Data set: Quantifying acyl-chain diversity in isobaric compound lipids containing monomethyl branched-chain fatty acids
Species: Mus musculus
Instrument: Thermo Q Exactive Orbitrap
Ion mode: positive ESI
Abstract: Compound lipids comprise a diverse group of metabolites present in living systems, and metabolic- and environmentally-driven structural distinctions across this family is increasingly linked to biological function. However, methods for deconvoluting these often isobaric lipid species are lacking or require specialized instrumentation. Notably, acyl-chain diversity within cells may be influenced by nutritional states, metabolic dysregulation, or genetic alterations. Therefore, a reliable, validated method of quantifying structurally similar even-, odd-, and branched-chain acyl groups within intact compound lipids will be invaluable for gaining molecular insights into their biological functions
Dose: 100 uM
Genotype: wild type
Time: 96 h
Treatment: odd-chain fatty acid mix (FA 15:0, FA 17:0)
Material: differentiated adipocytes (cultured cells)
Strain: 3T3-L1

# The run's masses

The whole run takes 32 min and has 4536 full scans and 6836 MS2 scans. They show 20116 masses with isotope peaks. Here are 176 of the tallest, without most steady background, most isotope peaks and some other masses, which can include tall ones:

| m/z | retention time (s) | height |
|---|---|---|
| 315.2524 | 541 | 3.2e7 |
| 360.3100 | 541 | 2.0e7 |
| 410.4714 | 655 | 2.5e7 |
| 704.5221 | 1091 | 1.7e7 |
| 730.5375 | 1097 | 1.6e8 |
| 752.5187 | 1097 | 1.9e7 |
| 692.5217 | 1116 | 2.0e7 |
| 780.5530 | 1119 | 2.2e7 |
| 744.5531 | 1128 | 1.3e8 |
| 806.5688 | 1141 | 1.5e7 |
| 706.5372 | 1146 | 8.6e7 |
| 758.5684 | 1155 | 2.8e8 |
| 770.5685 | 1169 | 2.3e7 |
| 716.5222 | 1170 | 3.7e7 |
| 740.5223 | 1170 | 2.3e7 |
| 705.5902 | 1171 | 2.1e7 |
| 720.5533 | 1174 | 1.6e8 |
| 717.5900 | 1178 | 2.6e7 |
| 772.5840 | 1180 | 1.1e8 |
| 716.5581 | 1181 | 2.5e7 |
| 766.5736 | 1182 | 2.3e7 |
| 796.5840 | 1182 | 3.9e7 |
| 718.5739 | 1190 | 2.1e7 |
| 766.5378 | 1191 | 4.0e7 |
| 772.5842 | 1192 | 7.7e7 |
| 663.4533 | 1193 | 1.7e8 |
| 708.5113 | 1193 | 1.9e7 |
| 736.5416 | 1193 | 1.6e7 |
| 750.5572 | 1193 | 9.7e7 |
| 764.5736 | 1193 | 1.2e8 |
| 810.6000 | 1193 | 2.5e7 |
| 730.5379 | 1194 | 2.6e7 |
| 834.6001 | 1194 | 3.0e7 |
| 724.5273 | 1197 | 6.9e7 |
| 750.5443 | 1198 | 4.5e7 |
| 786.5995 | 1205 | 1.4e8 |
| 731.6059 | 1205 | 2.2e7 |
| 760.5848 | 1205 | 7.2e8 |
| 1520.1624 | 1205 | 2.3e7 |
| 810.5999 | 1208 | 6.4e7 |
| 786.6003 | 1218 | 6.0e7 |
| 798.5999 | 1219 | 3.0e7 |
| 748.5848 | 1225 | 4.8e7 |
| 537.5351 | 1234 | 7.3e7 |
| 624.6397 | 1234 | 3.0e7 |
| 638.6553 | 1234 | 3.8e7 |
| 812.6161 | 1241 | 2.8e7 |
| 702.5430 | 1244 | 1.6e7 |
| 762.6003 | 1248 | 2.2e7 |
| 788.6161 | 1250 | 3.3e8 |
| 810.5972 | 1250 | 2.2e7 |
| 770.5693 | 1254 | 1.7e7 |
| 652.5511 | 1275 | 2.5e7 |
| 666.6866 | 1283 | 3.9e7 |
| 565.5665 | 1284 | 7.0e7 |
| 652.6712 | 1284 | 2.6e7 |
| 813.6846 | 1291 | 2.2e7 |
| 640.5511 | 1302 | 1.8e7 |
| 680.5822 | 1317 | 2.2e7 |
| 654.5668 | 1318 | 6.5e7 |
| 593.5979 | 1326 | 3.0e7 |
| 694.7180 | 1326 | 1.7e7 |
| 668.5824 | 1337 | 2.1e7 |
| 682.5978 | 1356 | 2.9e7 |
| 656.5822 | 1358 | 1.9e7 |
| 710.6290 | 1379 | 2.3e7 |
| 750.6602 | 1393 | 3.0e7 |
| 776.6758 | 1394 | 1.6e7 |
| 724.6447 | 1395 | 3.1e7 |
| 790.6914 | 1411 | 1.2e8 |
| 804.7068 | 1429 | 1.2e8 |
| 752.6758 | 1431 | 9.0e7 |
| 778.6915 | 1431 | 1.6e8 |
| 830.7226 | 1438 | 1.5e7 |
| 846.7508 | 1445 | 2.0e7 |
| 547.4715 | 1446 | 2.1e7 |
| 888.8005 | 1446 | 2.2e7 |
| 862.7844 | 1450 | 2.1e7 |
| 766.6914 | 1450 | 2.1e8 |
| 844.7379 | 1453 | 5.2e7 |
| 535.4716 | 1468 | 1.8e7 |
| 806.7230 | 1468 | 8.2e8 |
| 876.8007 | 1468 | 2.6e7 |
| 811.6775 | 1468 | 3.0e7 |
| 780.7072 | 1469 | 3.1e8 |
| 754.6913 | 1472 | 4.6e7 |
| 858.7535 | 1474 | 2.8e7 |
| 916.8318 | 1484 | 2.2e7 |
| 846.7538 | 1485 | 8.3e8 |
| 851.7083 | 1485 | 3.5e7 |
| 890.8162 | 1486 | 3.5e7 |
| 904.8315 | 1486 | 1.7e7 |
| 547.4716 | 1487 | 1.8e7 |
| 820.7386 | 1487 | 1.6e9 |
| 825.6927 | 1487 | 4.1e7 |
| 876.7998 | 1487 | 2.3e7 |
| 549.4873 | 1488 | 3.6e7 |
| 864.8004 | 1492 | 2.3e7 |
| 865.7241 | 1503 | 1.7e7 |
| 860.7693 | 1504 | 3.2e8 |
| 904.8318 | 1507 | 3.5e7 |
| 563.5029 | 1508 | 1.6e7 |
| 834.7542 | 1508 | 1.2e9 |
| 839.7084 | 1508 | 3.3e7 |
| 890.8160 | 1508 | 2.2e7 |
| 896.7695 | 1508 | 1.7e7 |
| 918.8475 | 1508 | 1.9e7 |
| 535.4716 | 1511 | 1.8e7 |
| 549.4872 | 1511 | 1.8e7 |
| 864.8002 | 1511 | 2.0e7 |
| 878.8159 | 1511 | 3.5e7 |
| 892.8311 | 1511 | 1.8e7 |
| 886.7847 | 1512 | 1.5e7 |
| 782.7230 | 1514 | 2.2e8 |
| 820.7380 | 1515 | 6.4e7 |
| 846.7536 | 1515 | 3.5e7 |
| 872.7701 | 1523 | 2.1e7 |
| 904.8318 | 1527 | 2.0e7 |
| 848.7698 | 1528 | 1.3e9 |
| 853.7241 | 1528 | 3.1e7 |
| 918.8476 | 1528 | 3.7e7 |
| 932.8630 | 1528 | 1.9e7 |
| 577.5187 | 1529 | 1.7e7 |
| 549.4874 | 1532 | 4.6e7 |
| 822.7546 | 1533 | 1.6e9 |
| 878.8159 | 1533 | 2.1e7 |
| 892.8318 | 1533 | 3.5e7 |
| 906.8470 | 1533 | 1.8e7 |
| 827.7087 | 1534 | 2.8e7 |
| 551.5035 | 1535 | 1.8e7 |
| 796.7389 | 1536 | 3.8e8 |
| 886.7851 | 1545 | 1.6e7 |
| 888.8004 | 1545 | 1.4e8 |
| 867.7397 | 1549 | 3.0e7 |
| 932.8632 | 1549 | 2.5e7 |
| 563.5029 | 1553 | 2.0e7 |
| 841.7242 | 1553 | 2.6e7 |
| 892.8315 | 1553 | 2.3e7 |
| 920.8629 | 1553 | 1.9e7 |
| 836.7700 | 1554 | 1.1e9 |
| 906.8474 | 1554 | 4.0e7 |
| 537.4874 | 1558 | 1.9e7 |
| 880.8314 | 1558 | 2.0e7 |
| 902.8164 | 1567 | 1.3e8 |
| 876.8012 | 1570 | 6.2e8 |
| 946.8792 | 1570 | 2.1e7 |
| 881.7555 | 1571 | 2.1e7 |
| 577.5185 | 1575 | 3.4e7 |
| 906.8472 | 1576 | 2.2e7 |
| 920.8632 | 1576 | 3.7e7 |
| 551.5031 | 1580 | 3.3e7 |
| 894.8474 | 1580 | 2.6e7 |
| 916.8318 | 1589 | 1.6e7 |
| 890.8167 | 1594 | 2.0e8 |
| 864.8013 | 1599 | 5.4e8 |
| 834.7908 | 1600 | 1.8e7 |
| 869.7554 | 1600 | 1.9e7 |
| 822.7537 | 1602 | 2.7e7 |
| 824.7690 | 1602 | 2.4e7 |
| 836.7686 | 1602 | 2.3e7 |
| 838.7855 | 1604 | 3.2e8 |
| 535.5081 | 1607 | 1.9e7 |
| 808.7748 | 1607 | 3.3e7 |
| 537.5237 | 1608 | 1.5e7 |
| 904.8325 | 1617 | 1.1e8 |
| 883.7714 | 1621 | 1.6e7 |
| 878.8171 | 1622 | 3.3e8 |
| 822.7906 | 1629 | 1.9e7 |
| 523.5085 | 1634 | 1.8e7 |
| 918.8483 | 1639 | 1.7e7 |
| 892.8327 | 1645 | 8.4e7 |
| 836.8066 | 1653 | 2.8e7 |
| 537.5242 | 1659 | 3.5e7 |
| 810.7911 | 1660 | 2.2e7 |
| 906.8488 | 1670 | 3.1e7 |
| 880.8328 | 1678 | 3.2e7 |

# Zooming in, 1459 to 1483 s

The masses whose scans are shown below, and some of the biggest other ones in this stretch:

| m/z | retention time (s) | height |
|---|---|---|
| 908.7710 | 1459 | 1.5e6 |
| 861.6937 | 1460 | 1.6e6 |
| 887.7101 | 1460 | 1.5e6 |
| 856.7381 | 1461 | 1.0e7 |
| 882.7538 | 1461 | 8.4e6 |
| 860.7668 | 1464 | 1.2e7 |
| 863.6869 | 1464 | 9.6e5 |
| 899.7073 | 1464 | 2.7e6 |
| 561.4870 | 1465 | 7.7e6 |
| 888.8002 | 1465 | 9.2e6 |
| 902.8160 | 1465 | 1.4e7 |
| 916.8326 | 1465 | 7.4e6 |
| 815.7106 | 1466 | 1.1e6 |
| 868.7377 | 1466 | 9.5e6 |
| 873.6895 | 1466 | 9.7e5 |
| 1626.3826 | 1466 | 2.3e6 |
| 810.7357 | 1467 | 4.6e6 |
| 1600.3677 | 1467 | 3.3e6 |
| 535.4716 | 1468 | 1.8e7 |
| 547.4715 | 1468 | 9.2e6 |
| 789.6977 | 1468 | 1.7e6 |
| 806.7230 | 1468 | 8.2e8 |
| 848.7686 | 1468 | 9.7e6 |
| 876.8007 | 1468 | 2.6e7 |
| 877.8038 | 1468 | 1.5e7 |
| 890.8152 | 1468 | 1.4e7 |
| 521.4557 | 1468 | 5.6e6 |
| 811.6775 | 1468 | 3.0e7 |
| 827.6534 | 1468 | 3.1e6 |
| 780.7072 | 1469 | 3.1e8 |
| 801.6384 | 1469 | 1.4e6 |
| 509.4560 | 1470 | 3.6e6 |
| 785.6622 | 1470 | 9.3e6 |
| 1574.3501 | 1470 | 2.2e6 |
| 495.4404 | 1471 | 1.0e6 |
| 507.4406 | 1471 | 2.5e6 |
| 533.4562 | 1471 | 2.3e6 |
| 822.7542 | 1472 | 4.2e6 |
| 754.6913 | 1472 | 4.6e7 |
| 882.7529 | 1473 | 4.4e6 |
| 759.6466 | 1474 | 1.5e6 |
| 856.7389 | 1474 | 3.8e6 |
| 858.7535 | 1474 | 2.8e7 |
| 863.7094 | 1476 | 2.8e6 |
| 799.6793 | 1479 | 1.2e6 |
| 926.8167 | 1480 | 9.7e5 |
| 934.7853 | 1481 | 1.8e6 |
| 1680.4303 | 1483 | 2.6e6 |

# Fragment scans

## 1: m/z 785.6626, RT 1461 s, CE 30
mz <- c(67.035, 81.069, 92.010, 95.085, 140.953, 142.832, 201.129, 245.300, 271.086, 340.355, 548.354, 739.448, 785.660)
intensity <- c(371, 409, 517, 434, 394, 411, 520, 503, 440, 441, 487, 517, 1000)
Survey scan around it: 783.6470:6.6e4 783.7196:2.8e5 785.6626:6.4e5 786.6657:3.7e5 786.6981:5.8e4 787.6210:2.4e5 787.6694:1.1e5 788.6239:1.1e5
Composition C48H90NaO6+; not identified further. Another ion of the same compound would help confirm this. Some main peaks are unassigned, so the spectrum may be mixed.

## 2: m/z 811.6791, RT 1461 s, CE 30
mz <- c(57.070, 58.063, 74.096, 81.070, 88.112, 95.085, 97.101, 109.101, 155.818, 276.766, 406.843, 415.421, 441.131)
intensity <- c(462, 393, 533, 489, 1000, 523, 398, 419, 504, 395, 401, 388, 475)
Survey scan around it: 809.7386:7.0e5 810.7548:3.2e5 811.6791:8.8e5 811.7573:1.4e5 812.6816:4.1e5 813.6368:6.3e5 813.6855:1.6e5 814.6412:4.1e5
Composition C50H92NaO6+; not identified further. This scan alone may not settle the call.

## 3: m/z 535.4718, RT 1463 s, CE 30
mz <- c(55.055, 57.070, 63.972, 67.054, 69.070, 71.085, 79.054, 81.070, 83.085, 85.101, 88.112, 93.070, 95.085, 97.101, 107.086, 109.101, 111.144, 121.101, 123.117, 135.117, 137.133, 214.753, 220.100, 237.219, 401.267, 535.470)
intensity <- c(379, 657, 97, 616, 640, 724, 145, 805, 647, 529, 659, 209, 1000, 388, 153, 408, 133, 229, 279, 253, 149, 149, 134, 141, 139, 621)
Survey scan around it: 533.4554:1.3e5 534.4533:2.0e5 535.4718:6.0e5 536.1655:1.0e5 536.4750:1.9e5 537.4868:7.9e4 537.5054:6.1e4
Ion C34H63O4+, likely [M+H-H2O]+ of C34H64O5; structure open.
Peaks:
  m/z 55.055 C4H7+
  m/z 57.070 C4H9+
  m/z 67.054 C5H7+
  m/z 69.070 C5H9+
  m/z 71.085 C5H11+
  m/z 79.054 C6H7+
  m/z 81.070 C6H9+
  m/z 83.085 C6H11+
  m/z 85.101 C6H13+
  m/z 93.070 C7H9+
  m/z 95.085 C7H11+
  m/z 97.101 C7H13+
  m/z 107.086 C8H11+
  m/z 109.101 C8H13+
  m/z 121.101 C9H13+
  m/z 123.117 C9H15+
  m/z 135.117 C10H15+
  m/z 137.133 C10H17+
  m/z 535.470 C34H63O4+ precursor

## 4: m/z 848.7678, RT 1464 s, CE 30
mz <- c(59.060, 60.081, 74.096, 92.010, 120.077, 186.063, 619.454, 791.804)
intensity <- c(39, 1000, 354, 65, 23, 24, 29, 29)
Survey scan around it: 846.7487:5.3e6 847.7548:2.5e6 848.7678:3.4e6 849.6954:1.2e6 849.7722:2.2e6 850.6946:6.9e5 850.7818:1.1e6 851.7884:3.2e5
Ion formula probably C53H102NO6+.

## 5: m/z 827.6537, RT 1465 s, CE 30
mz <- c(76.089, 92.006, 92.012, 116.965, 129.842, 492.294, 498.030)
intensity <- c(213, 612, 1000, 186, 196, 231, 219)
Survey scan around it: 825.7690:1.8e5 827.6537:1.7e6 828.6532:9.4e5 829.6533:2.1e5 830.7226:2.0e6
Comes out with scan 2, and the two masses fit one molecule, C50H92O6, as [M+Na]+ there and [M+K]+ here. The ion is then C50H92KO6+.

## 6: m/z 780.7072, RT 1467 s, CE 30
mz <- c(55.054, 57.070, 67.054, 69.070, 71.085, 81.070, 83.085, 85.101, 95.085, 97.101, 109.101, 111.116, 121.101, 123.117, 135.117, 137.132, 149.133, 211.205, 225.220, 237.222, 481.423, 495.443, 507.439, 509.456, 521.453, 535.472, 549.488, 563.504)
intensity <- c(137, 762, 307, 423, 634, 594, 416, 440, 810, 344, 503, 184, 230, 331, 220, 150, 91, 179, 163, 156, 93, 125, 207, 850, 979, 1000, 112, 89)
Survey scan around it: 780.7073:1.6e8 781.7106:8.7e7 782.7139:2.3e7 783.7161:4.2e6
Comes out with scan 1, and the two masses fit one molecule, C48H90O6, as [M+Na]+ there and [M+NH4]+ here. Level 3: TG 45:1 | C48H90O6 | [M+NH4]+.
Peaks:
  m/z 55.054 C4H7+
  m/z 57.070 C4H9+
  m/z 67.054 C5H7+
  m/z 69.070 C5H9+
  m/z 71.085 C5H11+
  m/z 81.070 C6H9+
  m/z 83.085 C6H11+
  m/z 85.101 C6H13+
  m/z 95.085 C7H11+
  m/z 97.101 C7H13+
  m/z 109.101 C8H13+
  m/z 111.116 C8H15+
  m/z 121.101 C9H13+
  m/z 123.117 C9H15+
  m/z 135.117 C10H15+
  m/z 137.132 C10H17+
  m/z 149.133 C11H17+
  m/z 211.205 C14H27O+
  m/z 225.220 C15H29O+
  m/z 237.222 C16H29O+
  m/z 481.423 C30H57O4+
  m/z 507.439 C32H59O4+
  m/z 509.456 C32H61O4+
  m/z 535.472 C34H63O4+
  m/z 549.488 C35H65O4+
  m/z 563.504 C36H67O4+

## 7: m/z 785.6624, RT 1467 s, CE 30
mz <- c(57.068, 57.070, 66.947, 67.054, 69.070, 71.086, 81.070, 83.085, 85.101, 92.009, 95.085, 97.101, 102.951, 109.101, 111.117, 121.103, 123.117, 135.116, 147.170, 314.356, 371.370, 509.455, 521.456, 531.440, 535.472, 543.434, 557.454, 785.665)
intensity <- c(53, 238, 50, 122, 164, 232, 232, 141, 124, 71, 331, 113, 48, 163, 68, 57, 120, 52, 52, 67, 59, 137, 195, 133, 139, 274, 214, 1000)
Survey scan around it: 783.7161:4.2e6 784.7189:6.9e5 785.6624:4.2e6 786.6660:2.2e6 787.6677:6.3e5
Appears at about the same time as scan 6, and the two masses fit one molecule, C48H90O6, as [M+NH4]+ there and [M+Na]+ here. That would make the ion C48H90NaO6+.
Peaks:
  m/z 57.070 C4H9+
  m/z 67.054 C5H7+
  m/z 69.070 C5H9+
  m/z 71.086 C5H11+
  m/z 81.070 C6H9+
  m/z 83.085 C6H11+
  m/z 85.101 C6H13+
  m/z 95.085 C7H11+
  m/z 97.101 C7H13+
  m/z 109.101 C8H13+
  m/z 111.117 C8H15+
  m/z 123.117 C9H15+
  m/z 135.116 C10H15+
  m/z 509.455 C32H61O4+
  m/z 521.456 C33H61O4+
  m/z 531.440 C34H59O4+
  m/z 535.472 C34H63O4+
  m/z 557.454 C34H62NaO4+
  m/z 785.665 C48H90NaO6+ precursor

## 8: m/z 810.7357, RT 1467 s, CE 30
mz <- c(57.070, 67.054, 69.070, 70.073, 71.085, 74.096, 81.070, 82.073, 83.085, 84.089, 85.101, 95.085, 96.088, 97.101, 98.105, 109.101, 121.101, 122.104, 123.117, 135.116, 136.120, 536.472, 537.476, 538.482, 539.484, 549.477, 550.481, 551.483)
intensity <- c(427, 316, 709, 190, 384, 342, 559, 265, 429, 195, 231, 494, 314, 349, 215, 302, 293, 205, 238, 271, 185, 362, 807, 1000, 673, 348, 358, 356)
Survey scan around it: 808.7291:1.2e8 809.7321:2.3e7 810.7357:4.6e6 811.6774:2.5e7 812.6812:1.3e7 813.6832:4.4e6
By mass alone: 135.116 C10H15+, 123.117 C9H15+, 121.101 C9H13+, 109.101 C8H13+, 97.101 C7H13+, 95.085 C7H11+, 85.101 C6H13+, 83.085 C6H11+, 81.070 C6H9+, 74.096 C4H12N+, 71.085 C5H11+, 69.070 C5H9+, 67.054 C5H7+, 57.070 C4H9+. Formula: undetermined. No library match.

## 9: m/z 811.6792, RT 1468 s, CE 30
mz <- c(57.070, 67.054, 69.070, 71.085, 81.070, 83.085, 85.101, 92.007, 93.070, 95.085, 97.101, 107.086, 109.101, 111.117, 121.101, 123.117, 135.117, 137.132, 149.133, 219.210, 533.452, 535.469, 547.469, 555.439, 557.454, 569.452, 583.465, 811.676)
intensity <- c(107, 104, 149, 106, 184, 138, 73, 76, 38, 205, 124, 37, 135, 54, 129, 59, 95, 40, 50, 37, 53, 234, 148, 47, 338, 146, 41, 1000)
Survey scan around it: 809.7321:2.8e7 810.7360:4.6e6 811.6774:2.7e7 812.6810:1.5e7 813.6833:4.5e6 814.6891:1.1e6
Ion formula probably C50H92NaO6+.
Peaks:
  m/z 57.070 C4H9+
  m/z 67.054 C5H7+
  m/z 69.070 C5H9+
  m/z 71.085 C5H11+
  m/z 81.070 C6H9+
  m/z 83.085 C6H11+
  m/z 85.101 C6H13+
  m/z 93.070 C7H9+
  m/z 95.085 C7H11+
  m/z 97.101 C7H13+
  m/z 107.086 C8H11+
  m/z 109.101 C8H13+
  m/z 111.117 C8H15+
  m/z 121.101 C9H13+
  m/z 123.117 C9H15+
  m/z 135.117 C10H15+
  m/z 137.132 C10H17+
  m/z 219.210 C16H27+
  m/z 533.452 C32H62NaO4+
  m/z 547.469 C33H64NaO4+
  m/z 555.439 C34H60NaO4+
  m/z 569.452 C35H62NaO4+
  m/z 811.676 C50H92NaO6+ precursor

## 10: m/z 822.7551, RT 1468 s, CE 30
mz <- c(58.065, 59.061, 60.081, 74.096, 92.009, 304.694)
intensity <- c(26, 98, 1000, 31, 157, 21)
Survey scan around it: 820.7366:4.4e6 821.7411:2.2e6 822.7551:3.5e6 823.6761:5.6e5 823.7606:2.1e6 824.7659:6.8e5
Composition C51H100NO6+; not identified further. Class: Glycerolipids. This scan alone may not settle the call.

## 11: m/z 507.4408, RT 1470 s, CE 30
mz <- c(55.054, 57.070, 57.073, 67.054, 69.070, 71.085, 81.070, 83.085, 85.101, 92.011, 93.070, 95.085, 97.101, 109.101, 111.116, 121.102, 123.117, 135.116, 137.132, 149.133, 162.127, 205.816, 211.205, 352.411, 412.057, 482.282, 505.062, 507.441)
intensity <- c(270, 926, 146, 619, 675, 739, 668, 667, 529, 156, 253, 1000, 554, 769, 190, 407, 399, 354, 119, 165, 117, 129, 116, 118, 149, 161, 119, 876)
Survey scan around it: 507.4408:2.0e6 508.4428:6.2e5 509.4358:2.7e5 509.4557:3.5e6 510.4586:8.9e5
Comes out with scan 6, which has this ion among its fragments, so it may be a piece broken off in the ion source. From this scan alone: Composition C32H59O4+; not identified further. Possibly formed in the source.
Peaks:
  m/z 55.054 C4H7+
  m/z 57.070 C4H9+
  m/z 67.054 C5H7+
  m/z 69.070 C5H9+
  m/z 71.085 C5H11+
  m/z 81.070 C6H9+
  m/z 83.085 C6H11+
  m/z 85.101 C6H13+
  m/z 93.070 C7H9+
  m/z 95.085 C7H11+
  m/z 97.101 C7H13+
  m/z 109.101 C8H13+
  m/z 111.116 C8H15+
  m/z 121.102 C9H13+
  m/z 123.117 C9H15+
  m/z 135.116 C10H15+
  m/z 137.132 C10H17+
  m/z 149.133 C11H17+
  m/z 211.205 C14H27O+
  m/z 507.441 C32H59O4+ precursor

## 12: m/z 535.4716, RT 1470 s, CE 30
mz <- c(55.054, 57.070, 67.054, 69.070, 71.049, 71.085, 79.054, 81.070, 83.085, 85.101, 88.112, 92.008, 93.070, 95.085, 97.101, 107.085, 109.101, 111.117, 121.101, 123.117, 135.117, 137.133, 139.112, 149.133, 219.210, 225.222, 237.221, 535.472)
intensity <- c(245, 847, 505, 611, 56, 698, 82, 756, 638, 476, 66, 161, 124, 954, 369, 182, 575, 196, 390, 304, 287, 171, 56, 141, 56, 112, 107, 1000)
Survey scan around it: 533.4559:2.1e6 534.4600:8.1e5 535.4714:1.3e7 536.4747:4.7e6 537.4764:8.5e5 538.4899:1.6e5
Appears at about the same time as scan 6, whose fragments include this mass, so it may be a piece formed before the scan. Going by this scan only: Composition C34H63O4+; not identified further.
Peaks:
  m/z 55.054 C4H7+
  m/z 57.070 C4H9+
  m/z 67.054 C5H7+
  m/z 69.070 C5H9+
  m/z 71.049 C4H7O+
  m/z 71.085 C5H11+
  m/z 79.054 C6H7+
  m/z 81.070 C6H9+
  m/z 83.085 C6H11+
  m/z 85.101 C6H13+
  m/z 93.070 C7H9+
  m/z 95.085 C7H11+
  m/z 97.101 C7H13+
  m/z 107.085 C8H11+
  m/z 109.101 C8H13+
  m/z 111.117 C8H15+
  m/z 121.101 C9H13+
  m/z 123.117 C9H15+
  m/z 135.117 C10H15+
  m/z 137.133 C10H17+
  m/z 139.112 C9H15O+
  m/z 149.133 C11H17+
  m/z 219.210 C16H27+
  m/z 237.221 C16H29O+
  m/z 535.472 C34H63O4+ precursor

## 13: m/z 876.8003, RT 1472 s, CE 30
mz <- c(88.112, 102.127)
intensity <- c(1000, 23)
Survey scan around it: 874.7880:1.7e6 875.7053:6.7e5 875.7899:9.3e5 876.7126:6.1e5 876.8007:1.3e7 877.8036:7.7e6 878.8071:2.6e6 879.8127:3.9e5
Ion formula probably C55H106NO6+.

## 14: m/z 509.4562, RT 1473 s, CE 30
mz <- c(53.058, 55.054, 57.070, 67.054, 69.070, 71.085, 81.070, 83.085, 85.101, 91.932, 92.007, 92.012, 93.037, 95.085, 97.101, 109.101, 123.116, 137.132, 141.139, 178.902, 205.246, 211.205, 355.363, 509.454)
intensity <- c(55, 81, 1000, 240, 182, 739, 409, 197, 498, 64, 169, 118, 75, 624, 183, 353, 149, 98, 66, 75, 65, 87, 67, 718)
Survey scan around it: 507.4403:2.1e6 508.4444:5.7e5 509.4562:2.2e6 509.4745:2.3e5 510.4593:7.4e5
Comes out with scan 6, which has this ion among its fragments, so it may be a piece broken off in the ion source. Without that clue: Composition C32H61O4+; not identified further.
Peaks:
  m/z 55.054 C4H7+
  m/z 57.070 C4H9+
  m/z 67.054 C5H7+
  m/z 69.070 C5H9+
  m/z 71.085 C5H11+
  m/z 81.070 C6H9+
  m/z 83.085 C6H11+
  m/z 85.101 C6H13+
  m/z 95.085 C7H11+
  m/z 97.101 C7H13+
  m/z 109.101 C8H13+
  m/z 123.116 C9H15+
  m/z 137.132 C10H17+
  m/z 211.205 C14H27O+
  m/z 509.454 C32H61O4+ precursor

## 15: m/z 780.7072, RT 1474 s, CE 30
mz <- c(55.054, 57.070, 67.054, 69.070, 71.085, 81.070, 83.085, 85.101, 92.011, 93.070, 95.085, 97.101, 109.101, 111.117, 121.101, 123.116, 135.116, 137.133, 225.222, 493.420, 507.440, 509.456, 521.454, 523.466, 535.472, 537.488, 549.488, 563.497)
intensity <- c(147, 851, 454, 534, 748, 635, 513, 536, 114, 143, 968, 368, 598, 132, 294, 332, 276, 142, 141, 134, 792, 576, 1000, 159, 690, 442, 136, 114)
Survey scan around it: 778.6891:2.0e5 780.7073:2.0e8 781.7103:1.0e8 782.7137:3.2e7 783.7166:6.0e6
This mass peaks at the same time as that of scan 1, and together they fit one molecule, C48H90O6, as [M+Na]+ there and [M+NH4]+ here. triacylglycerol; TG 45:1; C48H90O6; [M+NH4]+. Sum composition; the individual chains are not resolved.
Peaks:
  m/z 55.054 C4H7+
  m/z 57.070 C4H9+
  m/z 67.054 C5H7+
  m/z 69.070 C5H9+
  m/z 71.085 C5H11+
  m/z 81.070 C6H9+
  m/z 83.085 C6H11+
  m/z 85.101 C6H13+
  m/z 93.070 C7H9+
  m/z 95.085 C7H11+
  m/z 97.101 C7H13+
  m/z 109.101 C8H13+
  m/z 111.117 C8H15+
  m/z 121.101 C9H13+
  m/z 123.116 C9H15+
  m/z 135.116 C10H15+
  m/z 137.133 C10H17+
  m/z 507.440 C32H59O4+
  m/z 509.456 C32H61O4+
  m/z 521.454 C33H61O4+
  m/z 535.472 C34H63O4+
  m/z 537.488 C34H65O4+
  m/z 549.488 C35H65O4+

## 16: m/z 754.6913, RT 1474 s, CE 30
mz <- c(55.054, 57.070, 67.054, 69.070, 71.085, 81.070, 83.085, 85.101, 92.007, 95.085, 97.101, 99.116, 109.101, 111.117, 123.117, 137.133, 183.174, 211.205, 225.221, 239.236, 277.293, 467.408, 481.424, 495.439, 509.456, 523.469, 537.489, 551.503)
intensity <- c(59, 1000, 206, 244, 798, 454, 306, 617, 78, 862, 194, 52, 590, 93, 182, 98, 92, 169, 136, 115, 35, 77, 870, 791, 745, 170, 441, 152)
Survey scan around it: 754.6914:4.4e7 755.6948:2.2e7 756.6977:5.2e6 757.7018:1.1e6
Lipid: TG 43:0 (C46H88O6, [M+NH4]+).
Peaks:
  m/z 55.054 C4H7+
  m/z 57.070 C4H9+
  m/z 67.054 C5H7+
  m/z 69.070 C5H9+
  m/z 71.085 C5H11+
  m/z 81.070 C6H9+
  m/z 83.085 C6H11+
  m/z 85.101 C6H13+
  m/z 95.085 C7H11+
  m/z 97.101 C7H13+
  m/z 99.116 C7H15+
  m/z 109.101 C8H13+
  m/z 111.117 C8H15+
  m/z 123.117 C9H15+
  m/z 137.133 C10H17+
  m/z 183.174 C12H23O+
  m/z 211.205 C14H27O+
  m/z 225.221 C15H29O+
  m/z 239.236 C16H31O+
  m/z 467.408 C29H55O4+
  m/z 481.424 C30H57O4+
  m/z 495.439 C31H59O4+
  m/z 509.456 C32H61O4+
  m/z 551.503 C35H67O4+

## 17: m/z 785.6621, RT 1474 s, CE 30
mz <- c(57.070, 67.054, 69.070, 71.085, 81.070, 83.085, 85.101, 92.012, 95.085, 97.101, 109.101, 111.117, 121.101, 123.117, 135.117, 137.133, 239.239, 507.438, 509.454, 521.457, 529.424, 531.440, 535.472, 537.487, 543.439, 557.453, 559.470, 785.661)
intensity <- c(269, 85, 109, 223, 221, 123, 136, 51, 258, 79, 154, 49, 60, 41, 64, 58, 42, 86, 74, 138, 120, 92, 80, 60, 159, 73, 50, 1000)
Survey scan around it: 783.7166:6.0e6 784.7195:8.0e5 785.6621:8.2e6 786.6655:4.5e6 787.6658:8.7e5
Comes out with scan 6, and the two masses fit one molecule, C48H90O6, as [M+NH4]+ there and [M+Na]+ here. So this ion is probably C48H90NaO6+.
Peaks:
  m/z 57.070 C4H9+
  m/z 67.054 C5H7+
  m/z 69.070 C5H9+
  m/z 71.085 C5H11+
  m/z 81.070 C6H9+
  m/z 83.085 C6H11+
  m/z 85.101 C6H13+
  m/z 95.085 C7H11+
  m/z 97.101 C7H13+
  m/z 109.101 C8H13+
  m/z 111.117 C8H15+
  m/z 121.101 C9H13+
  m/z 123.117 C9H15+
  m/z 135.117 C10H15+
  m/z 531.440 C34H59O4+
  m/z 535.472 C34H63O4+
  m/z 537.487 C34H65O4+
  m/z 543.439 C33H60NaO4+
  m/z 557.453 C34H62NaO4+
  m/z 785.661 C48H90NaO6+ precursor

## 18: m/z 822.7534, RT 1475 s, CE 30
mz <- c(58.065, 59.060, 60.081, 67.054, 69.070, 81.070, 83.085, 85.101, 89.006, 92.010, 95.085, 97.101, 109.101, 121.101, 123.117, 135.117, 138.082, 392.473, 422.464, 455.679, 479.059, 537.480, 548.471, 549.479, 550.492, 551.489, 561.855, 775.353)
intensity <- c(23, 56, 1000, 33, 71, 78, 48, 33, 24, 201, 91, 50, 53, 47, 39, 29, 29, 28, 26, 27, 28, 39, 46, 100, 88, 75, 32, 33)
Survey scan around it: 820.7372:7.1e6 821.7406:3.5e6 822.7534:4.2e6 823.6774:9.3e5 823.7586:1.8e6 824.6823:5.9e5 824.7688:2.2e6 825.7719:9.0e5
Composition C51H100NO6+; not identified further.
Peaks:
  m/z 69.070 C5H9+
  m/z 81.070 C6H9+
  m/z 83.085 C6H11+
  m/z 95.085 C7H11+
  m/z 97.101 C7H13+
  m/z 109.101 C8H13+
  m/z 121.101 C9H13+

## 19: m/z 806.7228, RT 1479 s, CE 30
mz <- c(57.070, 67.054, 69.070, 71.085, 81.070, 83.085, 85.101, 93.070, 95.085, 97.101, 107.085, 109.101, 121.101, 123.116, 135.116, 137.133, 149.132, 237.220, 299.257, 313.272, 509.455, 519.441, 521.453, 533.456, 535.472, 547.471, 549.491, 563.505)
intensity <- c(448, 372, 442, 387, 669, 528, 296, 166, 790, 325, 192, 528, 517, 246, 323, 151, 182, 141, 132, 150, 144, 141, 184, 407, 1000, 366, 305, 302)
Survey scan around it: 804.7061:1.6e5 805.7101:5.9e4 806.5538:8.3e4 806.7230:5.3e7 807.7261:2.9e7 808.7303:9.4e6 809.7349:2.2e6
This mass peaks at the same time as that of scan 2, and the two masses fit one molecule, C50H92O6, as [M+Na]+ there and [M+NH4]+ here. [M+NH4]+ of TG 47:2, C50H92O6 (rule-based lipid annotation).
Peaks:
  m/z 57.070 C4H9+
  m/z 67.054 C5H7+
  m/z 69.070 C5H9+
  m/z 71.085 C5H11+
  m/z 81.070 C6H9+
  m/z 83.085 C6H11+
  m/z 85.101 C6H13+
  m/z 93.070 C7H9+
  m/z 95.085 C7H11+
  m/z 97.101 C7H13+
  m/z 107.085 C8H11+
  m/z 109.101 C8H13+
  m/z 121.101 C9H13+
  m/z 123.116 C9H15+
  m/z 135.116 C10H15+
  m/z 137.133 C10H17+
  m/z 149.132 C11H17+
  m/z 299.257 C18H35O3+
  m/z 313.272 C19H37O3+
  m/z 509.455 C32H61O4+
  m/z 519.441 C33H59O4+
  m/z 533.456 C34H61O4+
  m/z 535.472 C34H63O4+
  m/z 547.471 C35H63O4+

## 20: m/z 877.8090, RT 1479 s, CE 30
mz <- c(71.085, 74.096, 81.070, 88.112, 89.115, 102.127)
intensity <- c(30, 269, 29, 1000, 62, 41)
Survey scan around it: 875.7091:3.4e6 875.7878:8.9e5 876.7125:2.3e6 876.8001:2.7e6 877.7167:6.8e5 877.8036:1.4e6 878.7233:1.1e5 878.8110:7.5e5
By mass alone: 88.112 C5H14N+, 74.096 C4H12N+. Formula: undetermined. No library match.

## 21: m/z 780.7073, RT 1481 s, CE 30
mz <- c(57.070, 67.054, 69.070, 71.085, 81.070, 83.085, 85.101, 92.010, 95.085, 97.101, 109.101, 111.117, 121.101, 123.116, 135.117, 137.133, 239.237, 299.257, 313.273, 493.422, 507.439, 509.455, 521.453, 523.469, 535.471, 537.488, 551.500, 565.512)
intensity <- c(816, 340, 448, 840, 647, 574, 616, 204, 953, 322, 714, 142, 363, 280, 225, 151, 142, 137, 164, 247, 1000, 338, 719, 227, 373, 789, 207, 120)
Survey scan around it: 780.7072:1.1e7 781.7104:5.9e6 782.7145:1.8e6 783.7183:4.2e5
This mass peaks at the same time as that of scan 1, and the two masses fit one molecule, C48H90O6, as [M+Na]+ there and [M+NH4]+ here. Level 3: TG 45:1 | C48H90O6 | [M+NH4]+.
Peaks:
  m/z 57.070 C4H9+
  m/z 67.054 C5H7+
  m/z 69.070 C5H9+
  m/z 71.085 C5H11+
  m/z 81.070 C6H9+
  m/z 83.085 C6H11+
  m/z 85.101 C6H13+
  m/z 95.085 C7H11+
  m/z 97.101 C7H13+
  m/z 109.101 C8H13+
  m/z 111.117 C8H15+
  m/z 121.101 C9H13+
  m/z 123.116 C9H15+
  m/z 135.117 C10H15+
  m/z 137.133 C10H17+
  m/z 239.237 C16H31O+
  m/z 299.257 C18H35O3+
  m/z 313.273 C19H37O3+
  m/z 507.439 C32H59O4+
  m/z 509.455 C32H61O4+
  m/z 535.471 C34H63O4+
  m/z 537.488 C34H65O4+
  m/z 551.500 C35H67O4+

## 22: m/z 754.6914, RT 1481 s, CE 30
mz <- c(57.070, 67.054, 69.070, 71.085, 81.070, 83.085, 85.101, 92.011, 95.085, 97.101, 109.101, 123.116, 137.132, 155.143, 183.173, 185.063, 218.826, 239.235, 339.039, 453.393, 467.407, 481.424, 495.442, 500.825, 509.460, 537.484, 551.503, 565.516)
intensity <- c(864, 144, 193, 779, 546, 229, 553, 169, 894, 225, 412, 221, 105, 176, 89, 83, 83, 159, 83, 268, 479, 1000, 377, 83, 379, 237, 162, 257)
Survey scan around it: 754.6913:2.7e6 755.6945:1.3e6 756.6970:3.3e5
triacylglycerol; TG 43:0; C46H88O6; [M+NH4]+.
Peaks:
  m/z 57.070 C4H9+
  m/z 67.054 C5H7+
  m/z 69.070 C5H9+
  m/z 71.085 C5H11+
  m/z 81.070 C6H9+
  m/z 83.085 C6H11+
  m/z 85.101 C6H13+
  m/z 95.085 C7H11+
  m/z 97.101 C7H13+
  m/z 109.101 C8H13+
  m/z 123.116 C9H15+
  m/z 137.132 C10H17+
  m/z 155.143 C10H19O+
  m/z 183.173 C12H23O+
  m/z 453.393 C28H53O4+
  m/z 467.407 C29H55O4+
  m/z 481.424 C30H57O4+
  m/z 551.503 C35H67O4+
  m/z 565.516 C36H69O4+

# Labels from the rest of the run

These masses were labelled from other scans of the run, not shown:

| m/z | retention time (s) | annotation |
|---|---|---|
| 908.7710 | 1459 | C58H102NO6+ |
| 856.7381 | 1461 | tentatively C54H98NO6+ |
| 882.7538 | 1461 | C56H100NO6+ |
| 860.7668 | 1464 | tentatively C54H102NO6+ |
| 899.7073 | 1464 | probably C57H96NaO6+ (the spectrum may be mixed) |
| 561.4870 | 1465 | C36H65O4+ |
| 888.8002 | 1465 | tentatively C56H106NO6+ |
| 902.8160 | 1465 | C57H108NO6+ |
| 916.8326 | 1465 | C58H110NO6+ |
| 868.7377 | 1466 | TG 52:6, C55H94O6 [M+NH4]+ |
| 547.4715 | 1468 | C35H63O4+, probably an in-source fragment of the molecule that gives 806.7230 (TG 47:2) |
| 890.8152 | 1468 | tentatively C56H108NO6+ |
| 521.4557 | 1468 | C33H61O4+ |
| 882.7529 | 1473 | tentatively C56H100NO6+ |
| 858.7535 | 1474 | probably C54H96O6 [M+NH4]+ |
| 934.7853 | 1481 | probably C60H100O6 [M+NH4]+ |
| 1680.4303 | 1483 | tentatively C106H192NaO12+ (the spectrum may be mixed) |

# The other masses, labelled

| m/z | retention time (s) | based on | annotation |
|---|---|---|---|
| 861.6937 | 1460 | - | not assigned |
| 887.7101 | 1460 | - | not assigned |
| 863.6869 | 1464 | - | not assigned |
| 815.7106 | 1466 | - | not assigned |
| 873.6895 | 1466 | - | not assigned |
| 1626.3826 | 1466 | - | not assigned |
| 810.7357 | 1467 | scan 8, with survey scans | probably an isotope peak of 806.7230 |
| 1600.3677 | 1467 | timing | probably [2M+Na]+ of the molecule that gives 806.7230 (TG 47:2) |
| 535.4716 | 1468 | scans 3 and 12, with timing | C34H63O4+, probably an in-source fragment of the molecule that gives 806.7230 (TG 47:2) |
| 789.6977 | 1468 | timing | probably [M+H]+ of the molecule that gives 806.7230 (TG 47:2) |
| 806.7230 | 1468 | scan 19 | TG 47:2, C50H92O6 [M+NH4]+ |
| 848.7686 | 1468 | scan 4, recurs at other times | tentatively C53H102NO6+ (perhaps background, or a peak's tail) |
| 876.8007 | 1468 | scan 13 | tentatively C55H106NO6+ |
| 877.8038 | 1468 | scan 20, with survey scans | probably an isotope peak of 876.8007 |
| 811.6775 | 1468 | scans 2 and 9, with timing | probably [M+Na]+ of the molecule that gives 806.7230 (TG 47:2) |
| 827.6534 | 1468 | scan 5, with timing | probably [M+K]+ of the molecule that gives 806.7230 (TG 47:2) |
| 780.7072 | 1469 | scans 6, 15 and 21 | TG 45:1, C48H90O6 [M+NH4]+ |
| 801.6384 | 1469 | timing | probably [M+K]+ of the molecule that gives 780.7072 (TG 45:1) |
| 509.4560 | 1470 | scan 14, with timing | C32H61O4+, probably an in-source fragment of the molecule that gives 806.7230 (TG 47:2) |
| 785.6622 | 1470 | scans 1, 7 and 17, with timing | probably [M+Na]+ of the molecule that gives 780.7072 (TG 45:1) |
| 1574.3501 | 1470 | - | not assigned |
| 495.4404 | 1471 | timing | probably an in-source fragment of the molecule that gives 754.6913 (TG 43:0) |
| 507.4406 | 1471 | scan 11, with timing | C32H59O4+, probably an in-source fragment of the molecule that gives 780.7072 (TG 45:1) |
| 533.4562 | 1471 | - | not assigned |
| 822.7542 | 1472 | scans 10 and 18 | probably C51H100NO6+ |
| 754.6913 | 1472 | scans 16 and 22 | TG 43:0, C46H88O6 [M+NH4]+ |
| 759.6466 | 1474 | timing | probably [M+Na]+ of the molecule that gives 754.6913 (TG 43:0) |
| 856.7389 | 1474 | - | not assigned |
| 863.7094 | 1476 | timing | probably [M+Na]+ of the molecule that gives 858.7535 (C54H96O6) |
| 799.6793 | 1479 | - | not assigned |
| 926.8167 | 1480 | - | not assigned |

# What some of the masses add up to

- At 1468 s, 8 masses probably come from one molecule, TG 47:2 (C50H92O6): 806.7230 [M+NH4]+, 789.6977 [M+H]+, 811.6775 [M+Na]+, 827.6534 [M+K]+, 1600.3677 [2M+Na]+, 509.4560 fragment, 535.4716 fragment and 547.4715 fragment.
- At 1469 s, 4 masses probably come from one molecule, TG 45:1 (C48H90O6): 780.7072 [M+NH4]+, 785.6622 [M+Na]+, 801.6384 [M+K]+ and 507.4406 fragment.
- At 1472 s, 3 masses probably come from one molecule, TG 43:0 (C46H88O6): 754.6913 [M+NH4]+, 759.6466 [M+Na]+ and 495.4404 fragment.
- At 1474 s, 2 masses probably come from one molecule, C54H96O6: 858.7535 [M+NH4]+ and 863.7094 [M+Na]+.